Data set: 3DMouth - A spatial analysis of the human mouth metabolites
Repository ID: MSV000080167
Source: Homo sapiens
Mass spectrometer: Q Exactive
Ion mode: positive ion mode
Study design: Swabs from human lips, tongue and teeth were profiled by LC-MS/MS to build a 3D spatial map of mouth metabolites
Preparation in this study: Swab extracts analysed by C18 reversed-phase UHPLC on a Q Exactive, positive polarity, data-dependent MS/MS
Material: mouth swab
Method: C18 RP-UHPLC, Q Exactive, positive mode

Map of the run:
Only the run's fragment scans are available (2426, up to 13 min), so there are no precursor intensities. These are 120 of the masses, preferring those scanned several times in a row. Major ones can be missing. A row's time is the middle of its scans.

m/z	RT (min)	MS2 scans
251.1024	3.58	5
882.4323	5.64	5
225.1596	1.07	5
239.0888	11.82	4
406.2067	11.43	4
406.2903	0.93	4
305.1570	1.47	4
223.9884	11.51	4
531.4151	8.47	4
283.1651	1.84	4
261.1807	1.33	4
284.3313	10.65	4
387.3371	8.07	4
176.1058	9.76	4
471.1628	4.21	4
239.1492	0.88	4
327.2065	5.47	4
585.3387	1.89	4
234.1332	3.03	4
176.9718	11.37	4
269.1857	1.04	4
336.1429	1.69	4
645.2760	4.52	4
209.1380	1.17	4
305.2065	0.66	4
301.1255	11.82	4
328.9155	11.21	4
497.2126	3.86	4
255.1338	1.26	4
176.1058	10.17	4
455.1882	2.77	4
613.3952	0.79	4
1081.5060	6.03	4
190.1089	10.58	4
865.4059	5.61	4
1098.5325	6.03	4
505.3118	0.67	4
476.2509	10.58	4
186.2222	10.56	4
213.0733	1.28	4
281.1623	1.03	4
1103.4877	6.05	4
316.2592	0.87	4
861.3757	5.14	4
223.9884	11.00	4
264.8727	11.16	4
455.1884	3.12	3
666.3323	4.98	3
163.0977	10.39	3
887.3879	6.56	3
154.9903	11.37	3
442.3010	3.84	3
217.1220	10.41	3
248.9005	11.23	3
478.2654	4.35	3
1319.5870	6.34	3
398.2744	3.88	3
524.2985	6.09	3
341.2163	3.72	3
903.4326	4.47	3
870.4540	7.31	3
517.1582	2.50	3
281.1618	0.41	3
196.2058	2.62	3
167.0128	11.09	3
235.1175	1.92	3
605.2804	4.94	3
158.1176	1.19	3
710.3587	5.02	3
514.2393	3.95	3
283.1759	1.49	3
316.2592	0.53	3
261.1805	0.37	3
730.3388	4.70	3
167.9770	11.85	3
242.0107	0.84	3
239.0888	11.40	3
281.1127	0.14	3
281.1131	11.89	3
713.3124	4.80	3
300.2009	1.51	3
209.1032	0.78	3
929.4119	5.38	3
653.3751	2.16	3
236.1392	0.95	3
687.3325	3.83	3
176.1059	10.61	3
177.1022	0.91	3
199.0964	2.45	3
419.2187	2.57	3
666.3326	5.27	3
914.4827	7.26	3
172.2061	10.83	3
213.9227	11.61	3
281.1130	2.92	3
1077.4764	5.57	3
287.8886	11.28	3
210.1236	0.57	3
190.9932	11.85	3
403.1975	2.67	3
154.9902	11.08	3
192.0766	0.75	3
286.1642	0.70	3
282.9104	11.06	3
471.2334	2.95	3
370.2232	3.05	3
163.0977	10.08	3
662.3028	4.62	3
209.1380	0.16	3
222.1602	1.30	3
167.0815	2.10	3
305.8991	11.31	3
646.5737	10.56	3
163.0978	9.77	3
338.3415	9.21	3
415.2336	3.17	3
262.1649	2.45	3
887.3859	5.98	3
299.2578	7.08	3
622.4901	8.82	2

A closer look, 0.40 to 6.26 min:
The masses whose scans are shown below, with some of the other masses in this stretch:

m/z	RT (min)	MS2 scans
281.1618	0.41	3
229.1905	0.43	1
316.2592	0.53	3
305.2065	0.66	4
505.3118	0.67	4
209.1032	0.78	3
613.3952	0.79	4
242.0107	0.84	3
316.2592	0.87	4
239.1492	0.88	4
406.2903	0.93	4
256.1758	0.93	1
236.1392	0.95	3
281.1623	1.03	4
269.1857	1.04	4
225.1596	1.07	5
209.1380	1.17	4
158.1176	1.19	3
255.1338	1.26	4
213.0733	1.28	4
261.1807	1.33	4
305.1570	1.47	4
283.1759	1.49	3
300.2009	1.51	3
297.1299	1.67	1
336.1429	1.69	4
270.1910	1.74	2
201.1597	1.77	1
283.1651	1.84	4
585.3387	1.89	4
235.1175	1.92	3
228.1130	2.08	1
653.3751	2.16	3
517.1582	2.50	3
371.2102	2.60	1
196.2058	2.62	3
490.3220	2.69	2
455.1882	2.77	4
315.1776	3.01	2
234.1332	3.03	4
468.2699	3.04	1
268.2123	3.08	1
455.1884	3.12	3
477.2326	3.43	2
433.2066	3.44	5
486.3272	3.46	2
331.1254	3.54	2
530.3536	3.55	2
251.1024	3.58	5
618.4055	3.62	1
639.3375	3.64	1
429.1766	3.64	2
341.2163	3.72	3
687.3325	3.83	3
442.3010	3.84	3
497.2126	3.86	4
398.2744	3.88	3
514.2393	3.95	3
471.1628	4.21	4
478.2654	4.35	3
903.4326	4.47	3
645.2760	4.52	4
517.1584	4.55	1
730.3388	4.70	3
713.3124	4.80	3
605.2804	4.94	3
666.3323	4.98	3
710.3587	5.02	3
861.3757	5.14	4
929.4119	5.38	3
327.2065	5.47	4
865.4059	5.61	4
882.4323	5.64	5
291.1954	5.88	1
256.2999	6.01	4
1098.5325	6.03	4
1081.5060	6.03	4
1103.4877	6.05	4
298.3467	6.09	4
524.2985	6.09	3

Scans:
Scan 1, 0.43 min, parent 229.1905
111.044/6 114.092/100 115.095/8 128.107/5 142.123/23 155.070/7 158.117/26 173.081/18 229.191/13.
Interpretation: Likely formula C12H24N2O2 ([M+H]+, ion C12H25N2O2+).
Fragment ions: 229.191 C12H25N2O2+ (precursor); 158.117 C8H16NO2+ loss of C4H9N; 142.123 C8H16NO+ loss of C4H9NO; 128.107 C7H14NO+; 114.092 C6H12NO+; 111.044 C6H7O2+

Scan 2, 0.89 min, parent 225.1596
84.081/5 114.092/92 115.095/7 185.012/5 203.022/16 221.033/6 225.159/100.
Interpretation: Likely formula C12H20N2O2 ([M+H]+, ion C12H21N2O2+).
Fragment ions: 225.159 C12H21N2O2+ (precursor); 114.092 C6H12NO+; 84.081 C5H10N+

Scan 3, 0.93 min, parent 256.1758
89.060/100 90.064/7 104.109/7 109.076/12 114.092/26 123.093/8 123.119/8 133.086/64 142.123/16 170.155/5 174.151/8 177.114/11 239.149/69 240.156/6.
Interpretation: Ion formula C10H26NO6+; adduct and structure open. Class: Organooxygen compounds.
Fragment ions: 239.149 C10H23O6+ loss of NH3; 177.114 C8H17O4+; 174.151 C9H20NO2+; 133.086 C6H13O3+; 123.119 C9H15+; 89.060 C4H9O2+

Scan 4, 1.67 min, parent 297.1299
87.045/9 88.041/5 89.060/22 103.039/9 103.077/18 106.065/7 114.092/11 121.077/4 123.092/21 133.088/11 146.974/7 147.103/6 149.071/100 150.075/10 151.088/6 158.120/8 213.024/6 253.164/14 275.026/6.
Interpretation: The ion at 149.071 would be the monomer if this is a proton-bound dimer. Low-mass fragments fit 103.039 C4H7O3+, 89.060 C4H9O2+, 88.041 C3H6NO2+, 87.045 C4H7O2+. Formula candidates: C10H21N2O8+, score 0.14. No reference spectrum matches.

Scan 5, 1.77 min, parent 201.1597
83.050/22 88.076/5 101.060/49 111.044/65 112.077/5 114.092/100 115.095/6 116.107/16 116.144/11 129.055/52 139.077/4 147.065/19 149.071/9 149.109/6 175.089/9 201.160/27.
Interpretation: Likely formula C10H20N2O2 ([M+H]+, ion C10H21N2O2+).
Fragment ions: 201.160 C10H21N2O2+ (precursor); 149.109 C9H13N2+; 116.144 C7H18N+ loss of C3H3NO2; 116.107 C6H14NO+ loss of C4H7NO; 114.092 C6H12NO+ loss of C4H9NO; 112.077 C6H10NO+ loss of C4H11NO; 101.060 C5H9O2+; 88.076 C4H10NO+; 83.050 C5H7O+

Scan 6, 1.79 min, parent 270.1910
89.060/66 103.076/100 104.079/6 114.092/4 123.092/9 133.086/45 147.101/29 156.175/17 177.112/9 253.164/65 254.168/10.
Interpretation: C11H24O6, seen as [M+NH4]+; assigned to 2,5,8,11,14-Pentaoxahexadecan-16-ol, COCCOCCOCCOCCOCCO. Class: Organooxygen compounds.
Possible structures for C11H24O6 [M+NH4]+ (probability): 2,5,8,11,14-Pentaoxahexadecan-16-ol, COCCOCCOCCOCCOCCO, p=0.94; other, p=0.06
Fragment ions: 253.164 C11H25O6+ loss of NH3; 177.112 C8H17O4+; 156.175 C10H22N+; 147.101 C7H15O3+; 133.086 C6H13O3+; 103.076 C5H11O2+; 89.060 C4H9O2+

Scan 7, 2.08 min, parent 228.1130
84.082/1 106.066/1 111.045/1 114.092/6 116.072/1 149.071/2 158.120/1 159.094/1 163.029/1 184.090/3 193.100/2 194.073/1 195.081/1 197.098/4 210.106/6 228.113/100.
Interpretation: Tentative composition C13H14N3O+.
Fragment ions: 228.113 C13H14N3O+ (precursor); 210.106 C13H12N3+ loss of H2O; 194.073 C12H8N3+; 159.094 C10H11N2+ loss of C3H3NO; 149.071 C8H9N2O+ loss of C5H5N; 106.066 C7H8N+; 84.082 C5H10N+

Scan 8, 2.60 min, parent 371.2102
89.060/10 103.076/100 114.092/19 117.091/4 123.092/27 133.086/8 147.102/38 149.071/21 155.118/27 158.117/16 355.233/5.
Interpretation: Low-mass fragments fit 89.060 C4H9O2+. Formula candidates: C18H32N2O4P+, score 0.28. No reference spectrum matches.

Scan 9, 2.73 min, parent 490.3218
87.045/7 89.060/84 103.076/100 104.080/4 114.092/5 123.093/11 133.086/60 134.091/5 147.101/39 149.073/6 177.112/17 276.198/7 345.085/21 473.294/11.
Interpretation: Ion formula C21H48NO11+; adduct and structure open. Class: Organooxygen compounds.
Fragment ions: 473.294 C21H45O11+ loss of NH3; 177.112 C8H17O4+; 147.101 C7H15O3+; 133.086 C6H13O3+; 103.076 C5H11O2+; 89.060 C4H9O2+; 87.045 C4H7O2+

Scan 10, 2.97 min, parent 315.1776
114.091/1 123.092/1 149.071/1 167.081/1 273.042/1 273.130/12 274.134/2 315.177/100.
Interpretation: Likely formula C14H28O6 ([M+Na]+, ion C14H28NaO6+). Class: Organooxygen compounds. This ion alone may not settle the call.
Fragment ions: 315.177 C14H28NaO6+ (precursor); 273.130 C11H22NaO6+ loss of C3H6

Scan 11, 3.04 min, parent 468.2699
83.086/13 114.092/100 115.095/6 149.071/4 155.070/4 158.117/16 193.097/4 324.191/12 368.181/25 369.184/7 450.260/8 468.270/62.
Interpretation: Likely formula C23H37N3O7 ([M+H]+, ion C23H38N3O7+). Class: Benzene and substituted derivatives.
Fragment ions: 468.270 C23H38N3O7+ (precursor); 450.260 C23H36N3O6+ loss of H2O; 368.181 C17H26N3O6+; 324.191 C16H26N3O4+; 193.097 C10H13N2O2+; 158.117 C8H16NO2+; 149.071 C8H9N2O+; 114.092 C6H12NO+; 83.086 C6H11+

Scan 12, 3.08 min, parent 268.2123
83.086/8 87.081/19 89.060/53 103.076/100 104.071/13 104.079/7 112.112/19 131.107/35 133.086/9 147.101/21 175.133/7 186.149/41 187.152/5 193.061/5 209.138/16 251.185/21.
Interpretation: Ion formula C12H30NO5+; adduct and structure open. Class: Organooxygen compounds. This scan alone may not settle the call.
Fragment ions: 251.185 C12H27O5+ loss of NH3; 209.138 C9H21O5+ loss of C3H9N; 186.149 C10H20NO2+; 175.133 C9H19O3+; 147.101 C7H15O3+; 133.086 C6H13O3+; 131.107 C7H15O2+; 103.076 C5H11O2+; 89.060 C4H9O2+; 87.081 C5H11O+; 83.086 C6H11+

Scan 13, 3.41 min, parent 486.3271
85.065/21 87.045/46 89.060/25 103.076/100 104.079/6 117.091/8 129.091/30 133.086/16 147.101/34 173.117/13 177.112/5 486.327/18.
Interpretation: [M+NH4]+ of C22H44O10; best candidate, uncertain: C=CCOCCOCCOCCOCCOCCOCCOCCOCCOCCOC. Class: Organooxygen compounds.
Possible structures for C22H44O10 [M+NH4]+ (probability): C=CCOCCOCCOCCOCCOCCOCCOCCOCCOCCOC, p=0.61; other, p=0.39
Fragment ions: 486.327 C22H48NO10+ (precursor); 177.112 C8H17O4+; 173.117 C9H17O3+; 147.101 C7H15O3+; 133.086 C6H13O3+; 129.091 C7H13O2+; 117.091 C6H13O2+; 103.076 C5H11O2+; 89.060 C4H9O2+; 87.045 C4H7O2+; 85.065 C5H9O+

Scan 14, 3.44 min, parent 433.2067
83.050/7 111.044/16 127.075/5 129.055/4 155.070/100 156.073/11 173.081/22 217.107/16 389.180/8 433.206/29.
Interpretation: [M+H]+ of C20H32O10; best candidate, uncertain: 1,4,7,14,17,20-hexaoxacyclohexacosane-8,13,21,26-tetrone, O=C1CCCCC(=O)OCCOCCOC(=O)CCCCC(=O)OCCOCCO1. Class: Carboxylic acids and derivatives.
Possible structures for C20H32O10 [M+H]+ (probability): 1,4,7,14,17,20-hexaoxacyclohexacosane-8,13,21,26-tetrone, O=C1CCCCC(=O)OCCOCCOC(=O)CCCCC(=O)OCCOCCO1, p=0.67; other, p=0.33
Fragment ions: 433.206 C20H33O10+ (precursor); 389.180 C18H29O9+ loss of C2H4O; 217.107 C10H17O5+; 173.081 C8H13O4+; 129.055 C6H9O3+; 127.075 C7H11O2+; 111.044 C6H7O2+; 83.050 C5H7O+

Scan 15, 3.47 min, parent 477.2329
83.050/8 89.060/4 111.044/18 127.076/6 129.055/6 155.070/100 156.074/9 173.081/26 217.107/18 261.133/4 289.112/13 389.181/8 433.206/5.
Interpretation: Likely formula C22H36O11 ([M+H]+, ion C22H37O11+).
Possible structures for C22H36O11 [M+H]+ (probability): O=C1CCCCC(=O)OCCOCCOC(=O)CCCCC(=O)OCCOCCOCCO1 (in silico), p=0.20; other, p=0.80
Fragment ions: 433.206 C20H33O10+ loss of C2H4O; 389.181 C18H29O9+ loss of C4H8O2; 289.112 C9H21O10+; 261.133 C12H21O6+; 217.107 C10H17O5+; 173.081 C8H13O4+; 129.055 C6H9O3+; 127.076 C7H11O2+; 111.044 C6H7O2+; 89.060 C4H9O2+; 83.050 C5H7O+

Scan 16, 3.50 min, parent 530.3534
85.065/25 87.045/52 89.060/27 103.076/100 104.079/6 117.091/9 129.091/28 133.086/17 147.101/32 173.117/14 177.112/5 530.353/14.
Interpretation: [M+NH4]+ of C24H48O11; best candidate, uncertain: C=CCOCCOCCOCCOCCOCCOCCOCCOCCOCCOCCOC.
Possible structures for C24H48O11 [M+NH4]+ (probability): C=CCOCCOCCOCCOCCOCCOCCOCCOCCOCCOCCOC, p=0.52; C=COCCCOCCOCCOCCOCCOCCOCCOCCOCCOCCOC, p=0.03; other, p=0.45
Fragment ions: 530.353 C24H52NO11+ (precursor); 177.112 C8H17O4+; 173.117 C9H17O3+; 147.101 C7H15O3+; 133.086 C6H13O3+; 129.091 C7H13O2+; 117.091 C6H13O2+; 103.076 C5H11O2+; 89.060 C4H9O2+; 87.045 C4H7O2+; 85.065 C5H9O+

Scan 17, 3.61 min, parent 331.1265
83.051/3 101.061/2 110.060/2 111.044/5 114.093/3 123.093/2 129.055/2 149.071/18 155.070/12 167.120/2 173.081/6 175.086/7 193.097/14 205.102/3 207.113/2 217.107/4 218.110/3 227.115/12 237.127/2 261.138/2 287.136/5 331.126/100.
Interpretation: Likely formula C15H20N2O5 ([M+Na]+, ion C15H20N2NaO5+). This ion alone may not settle the call.
Fragment ions: 331.126 C15H20N2NaO5+ (precursor); 287.136 C14H20N2NaO3+ loss of CO2; 237.127 C12H17N2O3+ loss of C3H3NaO2; 227.115 C12H16N2NaO+; 167.120 C9H15N2O+; 123.093 C7H11N2+; 114.093 C6H12NO+; 111.044 C6H7O2+; 110.060 C6H8NO+; 101.061 C5H9O2+; 83.051 C5H7O+

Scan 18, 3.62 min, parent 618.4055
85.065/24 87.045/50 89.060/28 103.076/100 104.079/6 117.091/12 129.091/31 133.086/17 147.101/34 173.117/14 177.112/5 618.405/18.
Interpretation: [M+NH4]+ of C28H56O13; best candidate, uncertain: C=CCOCCOCCOCCOCCOCCOCCOCCOCCOCCOCCOCCOCCOC.
Possible structures for C28H56O13 [M+NH4]+ (probability): C=CCOCCOCCOCCOCCOCCOCCOCCOCCOCCOCCOCCOCCOC, p=0.58; COCCOCCOCCOCCOCCOCCOCCOCCOCCOCCOCCOC1CCCCO1, p=0.05; C=COCCCOCCOCCOCCOCCOCCOCCOCCOCCOCCOCCOCCOC, p=0.03; other, p=0.34
Fragment ions: 618.405 C28H60NO13+ (precursor); 177.112 C8H17O4+; 173.117 C9H17O3+; 147.101 C7H15O3+; 133.086 C6H13O3+; 129.091 C7H13O2+; 117.091 C6H13O2+; 103.076 C5H11O2+; 89.060 C4H9O2+; 87.045 C4H7O2+; 85.065 C5H9O+

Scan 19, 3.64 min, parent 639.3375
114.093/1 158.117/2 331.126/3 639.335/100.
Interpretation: Elutes with scan 18, and the two masses fit one molecule, C28H56O13, as [M+NH4]+ there and [M+K]+ here. The ion is then C28H56KO13+.
Fragment ions: 639.335 C28H56KO13+ (precursor); 331.126 C11H23O11+

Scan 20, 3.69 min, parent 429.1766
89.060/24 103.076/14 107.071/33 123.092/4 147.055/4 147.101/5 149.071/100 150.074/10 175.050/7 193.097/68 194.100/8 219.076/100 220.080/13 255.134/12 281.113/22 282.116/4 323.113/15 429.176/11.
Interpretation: Tentative composition C21H25N4O6+.
Possible structures for C21H24N4O6 [M+H]+ (probability): Cc1ccc(NC(=O)Nc2ccc(C)c(NC(=O)OCCOCCO)c2)cc1N=C=O (in silico), p=0.14; other, p=0.86
Fragment ions: 429.176 C21H25N4O6+ (precursor); 323.113 C17H15N4O3+; 281.113 C13H17N2O5+; 219.076 C11H11N2O3+; 193.097 C10H13N2O2+; 175.050 C9H7N2O2+; 149.071 C8H9N2O+; 147.101 C7H15O3+; 147.055 C8H7N2O+; 123.092 C7H11N2+; 107.071 C4H11O3+; 103.076 C5H11O2+

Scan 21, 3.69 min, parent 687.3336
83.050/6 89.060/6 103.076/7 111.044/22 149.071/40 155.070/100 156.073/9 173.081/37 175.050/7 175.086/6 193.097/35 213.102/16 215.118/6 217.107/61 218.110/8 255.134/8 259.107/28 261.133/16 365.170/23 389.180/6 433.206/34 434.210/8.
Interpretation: Tentative composition C32H51N2O14+.
Fragment ions: 261.133 C12H21O6+; 259.107 C14H15N2O3+; 255.134 C12H19N2O4+; 217.107 C10H17O5+; 215.118 C13H15N2O+; 213.102 C13H13N2O+; 193.097 C10H13N2O2+; 175.050 C9H7N2O2+; 173.081 C8H13O4+; 149.071 C8H9N2O+; 111.044 C6H7O2+; 103.076 C5H11O2+; 89.060 C4H9O2+; 83.050 C5H7O+

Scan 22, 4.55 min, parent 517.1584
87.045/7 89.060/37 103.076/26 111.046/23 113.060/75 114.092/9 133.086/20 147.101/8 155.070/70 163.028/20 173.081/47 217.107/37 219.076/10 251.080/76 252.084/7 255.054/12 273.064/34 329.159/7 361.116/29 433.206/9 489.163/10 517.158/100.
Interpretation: Precursor loses CO to 489.163. Low-mass fragments fit 89.060 C4H9O2+, 87.045 C4H7O2+. No formula scored well. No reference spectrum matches.

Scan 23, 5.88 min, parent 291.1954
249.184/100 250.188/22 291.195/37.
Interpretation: Ion formula C18H27O3+; adduct and structure open.
Fragment ions: 291.195 C18H27O3+ (precursor); 249.184 C16H25O2+ loss of C2H2O

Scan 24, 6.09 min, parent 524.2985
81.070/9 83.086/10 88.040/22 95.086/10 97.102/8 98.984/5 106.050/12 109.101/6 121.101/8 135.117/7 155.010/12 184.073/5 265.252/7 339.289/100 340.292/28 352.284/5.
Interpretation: Tentative: LPS 18:1 (C24H46NO9P, [M+H]+).
Fragment ions: 352.284 C21H38NO3+; 339.289 C21H39O3+; 265.252 C18H33O+; 155.010 C3H8O5P+; 121.101 C9H13+; 109.101 C8H13+; 106.050 C3H8NO3+; 98.984 H4O4P+; 88.040 C3H6NO2+; 81.070 C6H9+

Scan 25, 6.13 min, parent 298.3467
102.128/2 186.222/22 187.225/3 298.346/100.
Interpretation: Ion formula C20H44N+; adduct and structure open. Class: Organonitrogen compounds.
Fragment ions: 298.346 C20H44N+ (precursor); 186.222 C12H28N+; 102.128 C6H16N+

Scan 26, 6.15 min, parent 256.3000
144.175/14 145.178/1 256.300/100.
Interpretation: Ion formula C17H38N+; adduct and structure open. Class: Organonitrogen compounds.
Fragment ions: 256.300 C17H38N+ (precursor); 144.175 C9H22N+

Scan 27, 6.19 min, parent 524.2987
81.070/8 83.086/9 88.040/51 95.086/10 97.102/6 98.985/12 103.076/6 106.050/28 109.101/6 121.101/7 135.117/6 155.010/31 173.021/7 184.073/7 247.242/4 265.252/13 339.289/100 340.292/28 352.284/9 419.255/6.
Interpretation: [M+H]+ of C24H46NO9P. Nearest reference: LPS 18:1; the fit is partial.
Fragment ions: 352.284 C21H38NO3+; 339.289 C21H39O3+; 265.252 C18H33O+; 173.021 C3H10O6P+; 155.010 C3H8O5P+; 121.101 C9H13+; 109.101 C8H13+; 106.050 C3H8NO3+; 98.985 H4O4P+; 88.040 C3H6NO2+; 81.070 C6H9+

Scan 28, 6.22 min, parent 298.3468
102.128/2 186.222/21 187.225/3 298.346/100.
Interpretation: Ion formula C20H44N+; adduct and structure open.
Fragment ions: 298.346 C20H44N+ (precursor); 186.222 C12H28N+; 102.128 C6H16N+

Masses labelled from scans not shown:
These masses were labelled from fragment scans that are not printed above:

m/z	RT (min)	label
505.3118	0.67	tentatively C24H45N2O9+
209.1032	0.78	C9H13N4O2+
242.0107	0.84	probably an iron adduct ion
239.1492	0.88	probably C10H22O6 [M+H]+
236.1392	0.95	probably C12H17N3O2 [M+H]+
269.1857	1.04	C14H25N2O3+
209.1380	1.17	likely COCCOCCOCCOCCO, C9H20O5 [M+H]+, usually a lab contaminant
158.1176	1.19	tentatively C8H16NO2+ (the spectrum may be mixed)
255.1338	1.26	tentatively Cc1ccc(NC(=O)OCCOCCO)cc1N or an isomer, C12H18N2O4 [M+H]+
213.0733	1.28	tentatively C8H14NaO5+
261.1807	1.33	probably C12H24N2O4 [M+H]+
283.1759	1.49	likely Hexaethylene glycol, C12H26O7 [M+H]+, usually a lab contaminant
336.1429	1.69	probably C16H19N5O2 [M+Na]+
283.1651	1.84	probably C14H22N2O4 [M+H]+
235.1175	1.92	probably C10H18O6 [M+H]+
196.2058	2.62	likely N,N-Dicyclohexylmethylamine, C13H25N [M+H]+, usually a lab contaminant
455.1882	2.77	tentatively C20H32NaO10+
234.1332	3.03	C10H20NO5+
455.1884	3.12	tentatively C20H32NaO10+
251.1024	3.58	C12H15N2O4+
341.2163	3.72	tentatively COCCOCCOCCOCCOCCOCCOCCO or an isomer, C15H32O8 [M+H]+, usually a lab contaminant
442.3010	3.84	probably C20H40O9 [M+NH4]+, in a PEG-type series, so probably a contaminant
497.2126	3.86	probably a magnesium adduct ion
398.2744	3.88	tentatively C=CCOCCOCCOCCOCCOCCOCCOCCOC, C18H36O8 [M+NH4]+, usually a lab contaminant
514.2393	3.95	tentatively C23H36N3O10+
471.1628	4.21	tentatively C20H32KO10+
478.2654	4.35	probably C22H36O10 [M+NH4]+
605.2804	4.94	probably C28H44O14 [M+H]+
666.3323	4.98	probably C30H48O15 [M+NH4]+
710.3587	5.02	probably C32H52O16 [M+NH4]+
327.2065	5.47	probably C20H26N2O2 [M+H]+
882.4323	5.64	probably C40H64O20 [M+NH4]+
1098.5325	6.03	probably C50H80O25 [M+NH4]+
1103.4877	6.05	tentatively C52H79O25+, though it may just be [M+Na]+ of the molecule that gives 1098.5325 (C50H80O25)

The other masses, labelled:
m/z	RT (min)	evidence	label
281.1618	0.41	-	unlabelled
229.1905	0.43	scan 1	probably C12H24N2O2 [M+H]+
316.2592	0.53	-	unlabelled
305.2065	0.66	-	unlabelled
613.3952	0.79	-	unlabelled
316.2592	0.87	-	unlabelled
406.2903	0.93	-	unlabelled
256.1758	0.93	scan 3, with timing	probably [M+NH4]+ of the molecule that gives 239.1492 (C10H22O6)
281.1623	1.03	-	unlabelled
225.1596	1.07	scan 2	probably C12H20N2O2 [M+H]+
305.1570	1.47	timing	probably [M+Na]+ of the molecule that gives 283.1759 (likely Hexaethylene glycol), usually a lab contaminant
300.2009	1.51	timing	probably [M+NH4]+ of the molecule that gives 283.1759 (likely Hexaethylene glycol), usually a lab contaminant
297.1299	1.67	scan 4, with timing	probably [M+2Na-H]+ of the molecule that gives 270.1910 (2,5,8,11,14-Pentaoxahexadecan-16-ol), usually a lab contaminant
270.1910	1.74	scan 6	2,5,8,11,14-Pentaoxahexadecan-16-ol, C11H24O6 [M+NH4]+, usually a lab contaminant
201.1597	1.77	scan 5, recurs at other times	probably C10H20N2O2 [M+H]+ (perhaps background, or a peak's tail)
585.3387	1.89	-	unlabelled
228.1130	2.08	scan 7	tentatively C13H14N3O+
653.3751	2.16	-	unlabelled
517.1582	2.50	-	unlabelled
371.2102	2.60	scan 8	unlabelled
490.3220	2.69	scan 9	C21H48NO11+, in a PEG-type series, so probably a contaminant
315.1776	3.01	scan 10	probably C14H28O6 [M+Na]+
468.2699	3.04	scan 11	probably C23H37N3O7 [M+H]+
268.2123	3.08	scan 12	probably C12H30NO5+, in a PEG-type series, so probably a contaminant
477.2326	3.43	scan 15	probably C22H36O11 [M+H]+
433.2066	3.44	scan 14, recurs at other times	tentatively 1,4,7,14,17,20-hexaoxacyclohexacosane-8,13,21,26-tetrone, C20H32O10 [M+H]+, usually a lab contaminant (perhaps background, or a peak's tail)
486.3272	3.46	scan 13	tentatively C=CCOCCOCCOCCOCCOCCOCCOCCOCCOCCOC, C22H44O10 [M+NH4]+, usually a lab contaminant
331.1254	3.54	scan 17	probably C15H20N2O5 [M+Na]+
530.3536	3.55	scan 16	tentatively C=CCOCCOCCOCCOCCOCCOCCOCCOCCOCCOCCOC, C24H48O11 [M+NH4]+, usually a lab contaminant
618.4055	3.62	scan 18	tentatively C=CCOCCOCCOCCOCCOCCOCCOCCOCCOCCOCCOCCOCCOC, C28H56O13 [M+NH4]+, usually a lab contaminant
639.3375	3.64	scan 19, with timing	probably [M+K]+ of the molecule that gives 618.4055 (tentatively C=CCOCCOCCOCCOCCOCCOCCOCCOCCOCCOCCOCCOCCOC), usually a lab contaminant
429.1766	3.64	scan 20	tentatively C21H25N4O6+
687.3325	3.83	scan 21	tentatively C32H51N2O14+
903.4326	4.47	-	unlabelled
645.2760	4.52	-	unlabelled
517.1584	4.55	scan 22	unlabelled
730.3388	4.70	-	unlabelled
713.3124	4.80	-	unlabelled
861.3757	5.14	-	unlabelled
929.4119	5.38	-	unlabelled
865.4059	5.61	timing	probably [M+H]+ of the molecule that gives 882.4323 (C40H64O20)
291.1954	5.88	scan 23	C18H27O3+
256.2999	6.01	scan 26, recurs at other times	C17H38N+ (perhaps background, or a peak's tail)
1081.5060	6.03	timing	probably [M+H]+ of the molecule that gives 1098.5325 (C50H80O25)
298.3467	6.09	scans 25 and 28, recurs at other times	C20H44N+ (perhaps background, or a peak's tail)
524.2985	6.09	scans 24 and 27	tentatively LPS 18:1 or an isomer, C24H46NO9P [M+H]+

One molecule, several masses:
- At 0.88 min, 2 masses probably come from one molecule, C10H22O6: 239.1492 [M+H]+ and 256.1758 [M+NH4]+.
- At 1.49 min, 3 masses probably come from one molecule, likely Hexaethylene glycol (C12H26O7), usually a lab contaminant: 283.1759 [M+H]+, 305.1570 [M+Na]+ and 300.2009 [M+NH4]+.
- At 1.74 min, 2 masses probably come from one molecule, 2,5,8,11,14-Pentaoxahexadecan-16-ol (C11H24O6), usually a lab contaminant: 270.1910 [M+NH4]+ and 297.1299 [M+2Na-H]+.
- At 3.62 min, 2 masses probably come from one molecule, tentatively C=CCOCCOCCOCCOCCOCCOCCOCCOCCOCCOCCOCCOCCOC (C28H56O13), usually a lab contaminant: 618.4055 [M+NH4]+ and 639.3375 [M+K]+.
- At 5.64 min, 2 masses probably come from one molecule, C40H64O20: 882.4323 [M+NH4]+ and 865.4059 [M+H]+.
- At 6.03 min, 2 masses probably come from one molecule, C50H80O25: 1098.5325 [M+NH4]+ and 1081.5060 [M+H]+.